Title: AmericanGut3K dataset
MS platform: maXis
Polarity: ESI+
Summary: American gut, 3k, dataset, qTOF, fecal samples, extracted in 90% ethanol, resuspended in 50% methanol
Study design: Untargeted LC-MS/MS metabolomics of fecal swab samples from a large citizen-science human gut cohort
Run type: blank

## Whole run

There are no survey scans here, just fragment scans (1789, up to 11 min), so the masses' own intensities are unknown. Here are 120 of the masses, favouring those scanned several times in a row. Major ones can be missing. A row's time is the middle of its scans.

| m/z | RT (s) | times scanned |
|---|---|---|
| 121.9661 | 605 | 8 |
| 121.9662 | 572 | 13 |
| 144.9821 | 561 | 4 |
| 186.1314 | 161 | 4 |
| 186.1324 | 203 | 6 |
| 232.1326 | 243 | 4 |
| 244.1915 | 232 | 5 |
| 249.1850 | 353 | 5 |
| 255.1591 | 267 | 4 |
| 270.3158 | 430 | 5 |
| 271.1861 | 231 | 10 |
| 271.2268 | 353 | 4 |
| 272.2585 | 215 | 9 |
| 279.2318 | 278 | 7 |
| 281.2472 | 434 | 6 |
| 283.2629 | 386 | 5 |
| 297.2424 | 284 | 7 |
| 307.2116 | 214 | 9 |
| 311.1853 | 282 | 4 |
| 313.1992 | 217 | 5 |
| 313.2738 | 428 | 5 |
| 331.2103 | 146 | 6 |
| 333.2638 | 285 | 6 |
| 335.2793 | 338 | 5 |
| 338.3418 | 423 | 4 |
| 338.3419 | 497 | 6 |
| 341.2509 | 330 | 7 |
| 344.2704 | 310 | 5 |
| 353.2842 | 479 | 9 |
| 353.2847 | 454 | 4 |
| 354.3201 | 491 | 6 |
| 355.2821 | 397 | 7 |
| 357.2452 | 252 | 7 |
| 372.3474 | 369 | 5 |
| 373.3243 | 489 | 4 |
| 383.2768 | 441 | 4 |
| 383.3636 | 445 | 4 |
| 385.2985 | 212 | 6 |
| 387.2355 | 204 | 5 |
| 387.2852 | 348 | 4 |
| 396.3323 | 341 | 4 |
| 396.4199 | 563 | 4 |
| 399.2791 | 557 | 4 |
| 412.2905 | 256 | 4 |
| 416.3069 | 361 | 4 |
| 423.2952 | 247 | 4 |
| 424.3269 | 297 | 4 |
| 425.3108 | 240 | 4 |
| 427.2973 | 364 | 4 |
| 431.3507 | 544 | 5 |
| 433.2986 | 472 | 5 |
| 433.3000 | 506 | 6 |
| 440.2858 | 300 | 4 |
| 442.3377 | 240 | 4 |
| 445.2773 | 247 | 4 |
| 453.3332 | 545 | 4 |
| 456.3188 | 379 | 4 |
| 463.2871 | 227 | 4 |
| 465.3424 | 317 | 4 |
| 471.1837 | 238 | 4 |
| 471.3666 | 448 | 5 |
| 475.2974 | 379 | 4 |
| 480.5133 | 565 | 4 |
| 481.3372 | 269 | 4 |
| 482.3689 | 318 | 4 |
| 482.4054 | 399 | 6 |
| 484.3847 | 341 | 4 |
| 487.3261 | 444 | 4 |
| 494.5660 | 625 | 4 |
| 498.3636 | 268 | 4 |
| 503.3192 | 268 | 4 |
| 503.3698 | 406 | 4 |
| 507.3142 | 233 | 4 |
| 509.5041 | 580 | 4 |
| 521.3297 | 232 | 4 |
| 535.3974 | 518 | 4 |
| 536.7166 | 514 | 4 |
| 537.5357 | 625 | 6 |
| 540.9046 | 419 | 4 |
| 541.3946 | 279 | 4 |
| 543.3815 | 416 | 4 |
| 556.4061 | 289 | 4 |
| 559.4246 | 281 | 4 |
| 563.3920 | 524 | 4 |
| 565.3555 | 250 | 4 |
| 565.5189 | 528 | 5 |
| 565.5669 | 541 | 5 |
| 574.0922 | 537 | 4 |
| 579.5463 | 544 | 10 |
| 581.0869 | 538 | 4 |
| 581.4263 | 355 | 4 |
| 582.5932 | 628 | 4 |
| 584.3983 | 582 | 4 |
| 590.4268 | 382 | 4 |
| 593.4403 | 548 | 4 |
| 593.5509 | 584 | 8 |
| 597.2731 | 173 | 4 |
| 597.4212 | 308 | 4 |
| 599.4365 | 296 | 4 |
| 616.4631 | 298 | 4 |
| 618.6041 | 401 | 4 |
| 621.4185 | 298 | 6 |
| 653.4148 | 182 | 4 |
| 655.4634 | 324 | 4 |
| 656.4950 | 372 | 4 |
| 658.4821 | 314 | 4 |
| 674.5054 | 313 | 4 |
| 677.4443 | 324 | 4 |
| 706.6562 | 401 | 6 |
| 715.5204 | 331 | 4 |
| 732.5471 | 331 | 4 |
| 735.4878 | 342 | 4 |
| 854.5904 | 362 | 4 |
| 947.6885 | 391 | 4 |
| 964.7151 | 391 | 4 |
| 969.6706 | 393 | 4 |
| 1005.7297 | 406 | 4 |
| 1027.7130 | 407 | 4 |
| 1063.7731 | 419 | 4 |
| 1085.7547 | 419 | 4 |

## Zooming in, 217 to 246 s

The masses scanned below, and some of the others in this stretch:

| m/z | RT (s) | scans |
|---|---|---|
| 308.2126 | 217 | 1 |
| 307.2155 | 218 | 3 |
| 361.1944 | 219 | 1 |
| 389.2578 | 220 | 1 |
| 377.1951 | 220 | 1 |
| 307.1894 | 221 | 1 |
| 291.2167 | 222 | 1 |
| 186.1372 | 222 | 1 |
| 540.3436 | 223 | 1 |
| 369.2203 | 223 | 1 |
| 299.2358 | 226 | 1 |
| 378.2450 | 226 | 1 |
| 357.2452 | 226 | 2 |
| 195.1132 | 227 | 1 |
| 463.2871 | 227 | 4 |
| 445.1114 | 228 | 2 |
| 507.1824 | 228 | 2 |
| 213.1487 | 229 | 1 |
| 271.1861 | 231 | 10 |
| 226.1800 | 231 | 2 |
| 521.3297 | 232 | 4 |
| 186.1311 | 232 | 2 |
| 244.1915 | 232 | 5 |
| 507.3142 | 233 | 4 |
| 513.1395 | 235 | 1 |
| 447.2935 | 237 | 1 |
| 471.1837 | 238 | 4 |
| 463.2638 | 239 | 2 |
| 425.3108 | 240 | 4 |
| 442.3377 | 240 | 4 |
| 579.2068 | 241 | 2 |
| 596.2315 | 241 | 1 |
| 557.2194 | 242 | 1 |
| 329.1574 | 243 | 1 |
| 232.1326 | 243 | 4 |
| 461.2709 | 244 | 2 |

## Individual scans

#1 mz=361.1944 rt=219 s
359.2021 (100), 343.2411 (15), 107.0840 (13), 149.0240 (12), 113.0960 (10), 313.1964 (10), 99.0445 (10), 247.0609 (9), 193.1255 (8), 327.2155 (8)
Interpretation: Small ions: 99.0445 C5H7O2+. No formula scored well. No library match.

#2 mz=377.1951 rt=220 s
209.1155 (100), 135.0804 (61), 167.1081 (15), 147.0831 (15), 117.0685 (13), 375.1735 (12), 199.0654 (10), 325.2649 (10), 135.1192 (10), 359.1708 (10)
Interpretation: [M+H]+ of C21H28O6; best candidate, uncertain: Bisphenol A bis(2,3-dihydroxypropyl) ether, CC(C)(c1ccc(OCC(O)CO)cc1)c1ccc(OCC(O)CO)cc1. Confidence 0.60. Likely class: Benzene and substituted derivatives.
Annotated peaks: 135.0804: C9H11O+; 209.1155: C12H17O3+ (loss of C9H12O3)
Structure candidates for C21H28O6 [M+H]+, most likely first: Bisphenol A bis(2,3-dihydroxypropyl) ether, CC(C)(c1ccc(OCC(O)CO)cc1)c1ccc(OCC(O)CO)cc1 (60%); CC(C)(c1ccc(OCCOCO)cc1)c1ccc(OCCOCO)cc1 (5%); CC(C)(c1ccccc1OCC(O)CO)c1ccccc1OCC(O)CO (4%); not listed (31%)

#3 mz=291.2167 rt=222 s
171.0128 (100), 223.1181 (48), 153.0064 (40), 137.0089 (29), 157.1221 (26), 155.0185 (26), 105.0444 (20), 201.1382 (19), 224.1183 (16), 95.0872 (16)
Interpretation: Small ions: 105.0444 C6H5N2+. No formula scored well. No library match.

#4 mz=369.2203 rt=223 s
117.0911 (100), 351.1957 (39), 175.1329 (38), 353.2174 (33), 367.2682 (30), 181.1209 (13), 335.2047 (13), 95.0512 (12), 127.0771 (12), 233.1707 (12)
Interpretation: Small ions: 117.0911 C6H13O2+. No formula scored well. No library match.

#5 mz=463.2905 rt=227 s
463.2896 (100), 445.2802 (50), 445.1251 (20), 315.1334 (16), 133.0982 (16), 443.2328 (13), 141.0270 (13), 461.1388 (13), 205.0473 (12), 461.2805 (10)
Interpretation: Neutral losses: H2O to 445.2802. No formula scored well. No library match.

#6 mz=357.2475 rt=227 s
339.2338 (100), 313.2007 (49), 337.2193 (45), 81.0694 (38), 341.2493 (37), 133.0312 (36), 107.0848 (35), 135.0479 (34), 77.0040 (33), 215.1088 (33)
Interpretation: Small ions: 107.0848 C8H11+, 81.0694 C6H9+. No formula scored well. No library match.

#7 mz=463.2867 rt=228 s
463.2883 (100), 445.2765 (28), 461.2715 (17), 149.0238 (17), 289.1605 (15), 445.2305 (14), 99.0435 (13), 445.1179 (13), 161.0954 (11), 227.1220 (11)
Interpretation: Neutral losses: H2O to 445.2765. No formula scored well. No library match.

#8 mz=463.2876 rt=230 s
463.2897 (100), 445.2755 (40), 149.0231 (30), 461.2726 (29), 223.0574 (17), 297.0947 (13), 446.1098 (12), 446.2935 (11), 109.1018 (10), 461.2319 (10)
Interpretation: Neutral losses: H2O to 445.2755. Small ions: 109.1018 C8H13+. No formula scored well. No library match.

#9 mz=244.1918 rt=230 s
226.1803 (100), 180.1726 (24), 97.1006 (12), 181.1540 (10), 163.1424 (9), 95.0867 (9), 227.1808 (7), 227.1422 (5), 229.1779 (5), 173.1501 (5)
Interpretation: Tentatively N-Undecanoylglycine, CCCCCCCCCCC(=O)NCC(=O)O or a related isomer (C13H25NO3, [M+H]+). Confidence 0.58. Likely class: Carboxylic acids and derivatives.
Annotated peaks: 97.1006: C7H13+ (loss of C6H13NO3); 226.1803: C13H24NO2+ (loss of H2O)
Structure candidates for C13H25NO3 [M+H]+, most likely first: N-Undecanoylglycine, CCCCCCCCCCC(=O)NCC(=O)O (43%); not listed (57%)

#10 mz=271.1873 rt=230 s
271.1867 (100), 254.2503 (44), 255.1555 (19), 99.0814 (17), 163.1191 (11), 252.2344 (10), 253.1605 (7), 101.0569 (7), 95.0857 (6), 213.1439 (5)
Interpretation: No formula scored well. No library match.

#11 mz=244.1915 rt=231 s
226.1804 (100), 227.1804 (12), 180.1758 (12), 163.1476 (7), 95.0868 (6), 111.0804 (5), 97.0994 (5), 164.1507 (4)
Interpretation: Tentatively N-Undecanoylglycine, CCCCCCCCCCC(=O)NCC(=O)O or a related isomer (C13H25NO3, [M+H]+). This scan alone may not settle the call. Confidence 0.64.
Annotated peaks: 111.0804: C7H11O+ (loss of C6H15NO2); 163.1476: C12H19+; 226.1804: C13H24NO2+ (loss of H2O)
Structure candidates for C13H25NO3 [M+H]+, most likely first: N-Undecanoylglycine, CCCCCCCCCCC(=O)NCC(=O)O (35%); not listed (65%)

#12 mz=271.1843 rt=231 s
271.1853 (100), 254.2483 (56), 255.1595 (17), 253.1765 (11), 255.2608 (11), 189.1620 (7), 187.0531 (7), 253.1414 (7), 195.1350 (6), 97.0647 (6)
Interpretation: No formula scored well. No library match.

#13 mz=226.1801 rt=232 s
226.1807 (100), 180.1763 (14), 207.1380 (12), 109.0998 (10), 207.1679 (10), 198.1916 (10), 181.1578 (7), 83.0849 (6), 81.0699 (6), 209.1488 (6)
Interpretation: The ion is C13H24NO2+.

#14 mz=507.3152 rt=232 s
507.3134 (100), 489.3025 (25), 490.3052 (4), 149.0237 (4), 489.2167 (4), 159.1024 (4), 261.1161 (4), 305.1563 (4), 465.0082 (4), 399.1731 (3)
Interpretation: Neutral losses: H2O to 489.3025. No formula scored well. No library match.

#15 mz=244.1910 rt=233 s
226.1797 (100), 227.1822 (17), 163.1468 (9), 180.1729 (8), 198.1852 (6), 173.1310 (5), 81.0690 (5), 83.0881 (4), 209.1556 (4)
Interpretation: Likely formula C13H25NO3 ([M+H]+, ion C13H26NO3+). This scan alone may not settle the call. Confidence 0.75.
Annotated peaks: 81.0690: C6H9+ (loss of C7H17NO3); 163.1468: C12H19+; 173.1310: C13H17+; 198.1852: C12H24NO+ (loss of CH2O2); 226.1797: C13H24NO2+ (loss of H2O)

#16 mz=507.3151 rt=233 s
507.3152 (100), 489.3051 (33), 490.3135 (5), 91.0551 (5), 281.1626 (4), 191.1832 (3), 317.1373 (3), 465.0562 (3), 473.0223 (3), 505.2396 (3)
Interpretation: Neutral losses: H2O to 489.3051. No formula scored well. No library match.

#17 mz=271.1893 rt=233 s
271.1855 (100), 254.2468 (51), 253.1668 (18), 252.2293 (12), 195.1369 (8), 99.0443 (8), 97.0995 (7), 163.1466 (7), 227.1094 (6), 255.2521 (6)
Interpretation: Small ions: 99.0443 C5H7O2+. No formula scored well. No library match.

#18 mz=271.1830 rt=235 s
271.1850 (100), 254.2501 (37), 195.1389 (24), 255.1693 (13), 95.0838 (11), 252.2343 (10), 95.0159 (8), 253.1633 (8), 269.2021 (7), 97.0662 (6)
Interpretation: No formula scored well. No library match.

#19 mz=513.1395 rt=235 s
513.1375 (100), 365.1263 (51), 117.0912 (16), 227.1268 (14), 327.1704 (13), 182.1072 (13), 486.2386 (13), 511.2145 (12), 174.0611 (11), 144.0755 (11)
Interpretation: Small ions: 144.0755 C5H10N3O2+, 117.0912 C6H13O2+. No formula scored well. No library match.

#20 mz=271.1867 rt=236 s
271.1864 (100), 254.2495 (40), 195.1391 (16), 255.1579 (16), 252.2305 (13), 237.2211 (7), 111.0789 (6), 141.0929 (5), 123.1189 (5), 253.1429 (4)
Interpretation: No formula scored well. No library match.

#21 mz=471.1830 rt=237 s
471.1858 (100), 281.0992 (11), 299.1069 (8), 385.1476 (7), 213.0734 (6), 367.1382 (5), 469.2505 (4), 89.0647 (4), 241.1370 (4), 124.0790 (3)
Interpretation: No formula scored well. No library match.

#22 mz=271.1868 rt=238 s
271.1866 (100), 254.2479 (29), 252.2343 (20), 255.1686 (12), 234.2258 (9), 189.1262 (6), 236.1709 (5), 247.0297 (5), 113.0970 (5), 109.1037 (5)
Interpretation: No formula scored well. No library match.

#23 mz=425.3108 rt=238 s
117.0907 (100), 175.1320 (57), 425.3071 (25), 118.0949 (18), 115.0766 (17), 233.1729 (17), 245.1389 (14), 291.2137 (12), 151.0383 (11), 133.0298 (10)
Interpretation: Likely PPG (7), CC(O)COC(C)COC(C)COC(C)COC(C)COC(C)COC(C)CO (C21H44O8, [M+H]+). Confidence 0.83. Likely class: Organooxygen compounds.
Annotated peaks: 117.0907: C6H13O2+; 151.0383: C8H7O3+; 175.1320: C9H19O3+; 233.1729: C12H25O4+ (loss of C9H20O4); 425.3071: C21H45O8+ precursor
Structure candidates for C21H44O8 [M+H]+, most likely first: PPG (7), CC(O)COC(C)COC(C)COC(C)COC(C)COC(C)COC(C)CO (83%); not listed (17%)

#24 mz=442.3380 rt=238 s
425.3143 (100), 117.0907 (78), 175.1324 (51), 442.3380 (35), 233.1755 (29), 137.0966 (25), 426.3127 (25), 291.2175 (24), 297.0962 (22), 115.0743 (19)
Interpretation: Appears at about the same time as scan 23, and the two masses fit one molecule, C21H44O8, as [M+H]+ there and [M+NH4]+ here. The ion is then C21H48NO8+.

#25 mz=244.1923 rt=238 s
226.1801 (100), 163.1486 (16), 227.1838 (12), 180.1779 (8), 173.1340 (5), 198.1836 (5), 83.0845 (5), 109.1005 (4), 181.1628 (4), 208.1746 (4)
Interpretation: Likely formula C13H25NO3 ([M+H]+, ion C13H26NO3+). This scan alone may not settle the call. Confidence 0.80.
Annotated peaks: 83.0845: C6H11+ (loss of C7H15NO3); 109.1005: C8H13+ (loss of C5H13NO3); 163.1486: C12H19+; 198.1836: C12H24NO+ (loss of CH2O2); 226.1801: C13H24NO2+ (loss of H2O)
Structure candidates for C13H25NO3 [M+H]+, most likely first: N-Undecanoylglycine, CCCCCCCCCCC(=O)NCC(=O)O (35%); not listed (65%)

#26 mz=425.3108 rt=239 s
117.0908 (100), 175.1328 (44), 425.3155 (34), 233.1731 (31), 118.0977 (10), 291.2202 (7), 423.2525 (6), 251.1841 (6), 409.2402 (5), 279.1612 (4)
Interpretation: [M+H]+ of C21H44O8; best candidate, uncertain: PPG (7), CC(O)COC(C)COC(C)COC(C)COC(C)COC(C)COC(C)CO. Confidence 0.63. Likely class: Organooxygen compounds.
Annotated peaks: 117.0908: C6H13O2+; 175.1328: C9H19O3+; 233.1731: C12H25O4+ (loss of C9H20O4); 251.1841: C12H27O5+ (loss of C9H18O3)
Structure candidates for C21H44O8 [M+H]+, most likely first: PPG (7), CC(O)COC(C)COC(C)COC(C)COC(C)COC(C)COC(C)CO (63%); CC(O)COCC(C)OCC(C)OCC(C)OCC(C)OCC(C)OCC(C)O (7%); OCCCOCCCOCCCOCCCOCCCOCCCOCCCO (6%); not listed (24%)

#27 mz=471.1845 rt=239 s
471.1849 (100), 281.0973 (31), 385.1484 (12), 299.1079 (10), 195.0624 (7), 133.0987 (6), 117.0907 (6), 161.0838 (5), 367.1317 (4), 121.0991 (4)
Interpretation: No formula scored well. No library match.

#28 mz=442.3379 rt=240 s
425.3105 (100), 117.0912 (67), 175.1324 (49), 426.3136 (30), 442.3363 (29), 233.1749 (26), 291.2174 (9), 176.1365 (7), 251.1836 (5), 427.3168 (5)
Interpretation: Appears at about the same time as scan 23, and the two masses fit one molecule, C21H44O8, as [M+H]+ there and [M+NH4]+ here. Tentatively PPG (7), CC(O)COC(C)COC(C)COC(C)COC(C)COC(C)COC(C)CO or a related isomer (C21H44O8, [M+NH4]+). Confidence 0.58. Likely class: Organooxygen compounds.
Annotated peaks: 117.0912: C6H13O2+; 175.1324: C9H19O3+; 233.1749: C12H25O4+; 251.1836: C12H27O5+ (loss of C9H21NO3); 425.3105: C21H45O8+ (loss of NH3); 442.3363: C21H48NO8+ precursor
Structure candidates for C21H44O8 [M+NH4]+, most likely first: PPG (7), CC(O)COC(C)COC(C)COC(C)COC(C)COC(C)COC(C)CO (23%); OCCCOCCCOCCCOCCCOCCCOCCCOCCCO (10%); CC(O)COCC(C)OCC(C)OCC(C)OCC(C)OCC(C)OCC(C)O (5%); not listed (62%)

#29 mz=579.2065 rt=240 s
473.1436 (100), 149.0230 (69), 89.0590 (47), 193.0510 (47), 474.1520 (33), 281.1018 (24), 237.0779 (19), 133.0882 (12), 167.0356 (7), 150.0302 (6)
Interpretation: Likely formula C28H34O13 ([M+H]+, ion C28H35O13+). Confidence 0.90.
Annotated peaks: 89.0590: C4H9O2+; 149.0230: C8H5O3+; 281.1018: C14H17O6+; 473.1436: C24H25O10+ (loss of C4H10O3); 474.1520: C24H26O10+•
Structure candidates for C28H34O13 [M+H]+, most likely first: O=C(OCCOCCO)c1ccccc1C(=O)OCCOCCOC(=O)c1ccccc1C(=O)OCCOCCO (24%); not listed (76%)

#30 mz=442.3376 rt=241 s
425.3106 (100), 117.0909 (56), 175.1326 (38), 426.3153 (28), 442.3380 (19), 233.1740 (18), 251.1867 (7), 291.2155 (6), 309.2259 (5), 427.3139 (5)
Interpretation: Elutes with scan 23, and the two masses fit one molecule, C21H44O8, as [M+H]+ there and [M+NH4]+ here. Likely PPG (7), CC(O)COC(C)COC(C)COC(C)COC(C)COC(C)COC(C)CO (C21H44O8, [M+NH4]+). Confidence 0.72. Likely class: Organooxygen compounds.
Annotated peaks: 117.0909: C6H13O2+; 175.1326: C9H19O3+; 233.1740: C12H25O4+; 309.2259: C15H33O6+ (loss of C6H15NO2); 425.3106: C21H45O8+ (loss of NH3); 442.3380: C21H48NO8+ precursor
Structure candidates for C21H44O8 [M+NH4]+, most likely first: PPG (7), CC(O)COC(C)COC(C)COC(C)COC(C)COC(C)COC(C)CO (72%); CC(O)COCC(C)OCC(C)OCC(C)OCC(C)OCC(C)OCC(C)O (4%); not listed (24%)

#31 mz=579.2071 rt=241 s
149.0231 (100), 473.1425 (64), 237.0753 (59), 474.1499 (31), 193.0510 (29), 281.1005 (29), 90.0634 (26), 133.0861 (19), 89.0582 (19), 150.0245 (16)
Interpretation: Ion formula probably C28H35O13+. Confidence 0.84.
Annotated peaks: 133.0861: C6H13O3+; 149.0231: C8H5O3+; 237.0753: C12H13O5+; 281.1005: C14H17O6+; 473.1425: C24H25O10+ (loss of C4H10O3); 474.1499: C24H26O10+•
Structure candidates for C28H34O13 [M+H]+, most likely first: O=C(OCCOCCO)c1ccccc1C(=O)OCCOCCOC(=O)c1ccccc1C(=O)OCCOCCO (38%); C=CC(=O)OCC(COCC(COC(=O)C=C)(COC(=O)C=C)COC(=O)C=C)(COC(=O)C=C)COC(=O)C=C (10%); not listed (52%)

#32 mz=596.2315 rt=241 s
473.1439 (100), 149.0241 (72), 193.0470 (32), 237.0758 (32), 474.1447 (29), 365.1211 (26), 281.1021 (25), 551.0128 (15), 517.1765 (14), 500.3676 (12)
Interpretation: Comes out with scan 29, and the two masses fit one molecule, C28H34O13, as [M+H]+ there and [M+NH4]+ here. So this ion is probably C28H38NO13+.

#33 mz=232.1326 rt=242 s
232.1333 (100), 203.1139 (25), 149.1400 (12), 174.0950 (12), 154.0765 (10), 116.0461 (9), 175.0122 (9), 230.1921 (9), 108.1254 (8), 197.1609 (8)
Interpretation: Ion formula probably C14H18NO2+.

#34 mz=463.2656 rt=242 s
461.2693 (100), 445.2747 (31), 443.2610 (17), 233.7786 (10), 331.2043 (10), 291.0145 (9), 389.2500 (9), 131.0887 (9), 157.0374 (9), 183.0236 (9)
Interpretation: Appears at about the same time as scan 23, and the two masses fit one molecule, C21H44O8, as [M+H]+ there and [M+K]+ here. Going by this scan only: No formula scored well. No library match.

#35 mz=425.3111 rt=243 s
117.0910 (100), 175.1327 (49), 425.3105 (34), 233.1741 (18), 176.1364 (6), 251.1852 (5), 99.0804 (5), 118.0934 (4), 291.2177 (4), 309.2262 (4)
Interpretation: [M+H]+ of C21H44O8; best candidate, uncertain: PPG (7), CC(O)COC(C)COC(C)COC(C)COC(C)COC(C)COC(C)CO. Confidence 0.67. Likely class: Organooxygen compounds.
Annotated peaks: 99.0804: C6H11O+; 117.0910: C6H13O2+; 175.1327: C9H19O3+; 233.1741: C12H25O4+ (loss of C9H20O4); 251.1852: C12H27O5+ (loss of C9H18O3); 291.2177: C15H31O5+ (loss of C6H14O3); 309.2262: C15H33O6+ (loss of C6H12O2); 425.3105: C21H45O8+ precursor
Structure candidates for C21H44O8 [M+H]+, most likely first: PPG (7), CC(O)COC(C)COC(C)COC(C)COC(C)COC(C)COC(C)CO (67%); CC(O)COCC(C)OCC(C)OCC(C)OCC(C)OCC(C)OCC(C)O (7%); OCCCOCCCOCCCOCCCOCCCOCCCOCCCO (6%); not listed (20%)

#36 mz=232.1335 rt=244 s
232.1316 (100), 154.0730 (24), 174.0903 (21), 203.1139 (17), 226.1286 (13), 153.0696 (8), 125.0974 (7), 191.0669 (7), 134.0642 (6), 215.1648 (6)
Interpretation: Likely formula C14H17NO2 ([M+H]+, ion C14H18NO2+).

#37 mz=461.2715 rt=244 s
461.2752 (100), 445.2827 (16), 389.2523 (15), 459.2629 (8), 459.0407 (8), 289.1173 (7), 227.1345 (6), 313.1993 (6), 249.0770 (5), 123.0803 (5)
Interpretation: No formula scored well. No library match.

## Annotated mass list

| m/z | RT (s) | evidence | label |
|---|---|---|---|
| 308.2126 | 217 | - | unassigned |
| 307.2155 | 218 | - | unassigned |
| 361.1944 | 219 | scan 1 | unassigned |
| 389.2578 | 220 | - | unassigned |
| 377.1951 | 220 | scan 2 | tentatively Bisphenol A bis(2,3-dihydroxypropyl) ether, C21H28O6 [M+H]+, usually a lab contaminant |
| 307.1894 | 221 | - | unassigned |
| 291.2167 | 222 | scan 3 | unassigned |
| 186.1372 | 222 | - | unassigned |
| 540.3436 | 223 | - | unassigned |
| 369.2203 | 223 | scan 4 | unassigned |
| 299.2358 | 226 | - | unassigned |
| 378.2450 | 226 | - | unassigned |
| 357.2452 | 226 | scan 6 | unassigned |
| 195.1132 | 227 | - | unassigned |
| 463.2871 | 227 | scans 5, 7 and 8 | unassigned |
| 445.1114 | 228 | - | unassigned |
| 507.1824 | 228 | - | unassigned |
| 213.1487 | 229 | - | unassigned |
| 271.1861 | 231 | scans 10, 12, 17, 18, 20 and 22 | unassigned |
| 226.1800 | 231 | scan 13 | probably C13H24NO2+ |
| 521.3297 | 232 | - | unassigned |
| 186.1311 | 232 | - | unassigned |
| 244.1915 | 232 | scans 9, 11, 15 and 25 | tentatively N-Undecanoylglycine or an isomer, C13H25NO3 [M+H]+ |
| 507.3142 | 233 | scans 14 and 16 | unassigned |
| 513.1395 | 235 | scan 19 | unassigned |
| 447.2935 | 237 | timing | probably [M+Na]+ of the molecule that gives 425.3108 (likely PPG (7)), usually a lab contaminant |
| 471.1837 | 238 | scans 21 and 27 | unassigned |
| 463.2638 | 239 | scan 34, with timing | probably [M+K]+ of the molecule that gives 425.3108 (likely PPG (7)), usually a lab contaminant |
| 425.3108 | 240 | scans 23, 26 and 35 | likely PPG (7), C21H44O8 [M+H]+, usually a lab contaminant |
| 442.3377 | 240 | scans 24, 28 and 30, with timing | probably [M+NH4]+ of the molecule that gives 425.3108 (likely PPG (7)), usually a lab contaminant |
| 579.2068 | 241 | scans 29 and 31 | probably C28H34O13 [M+H]+ |
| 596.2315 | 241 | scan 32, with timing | probably [M+NH4]+ of the molecule that gives 579.2068 (C28H34O13) |
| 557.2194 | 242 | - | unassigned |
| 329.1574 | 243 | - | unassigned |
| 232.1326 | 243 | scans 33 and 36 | probably C14H17NO2 [M+H]+ |
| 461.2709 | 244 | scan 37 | unassigned |

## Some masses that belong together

- At 240 s, 4 masses probably come from one molecule, likely PPG (7) (C21H44O8), usually a lab contaminant: 425.3108 [M+H]+, 447.2935 [M+Na]+, 442.3377 [M+NH4]+ and 463.2638 [M+K]+.
- At 241 s, 2 masses probably come from one molecule, C28H34O13: 579.2068 [M+H]+ and 596.2315 [M+NH4]+.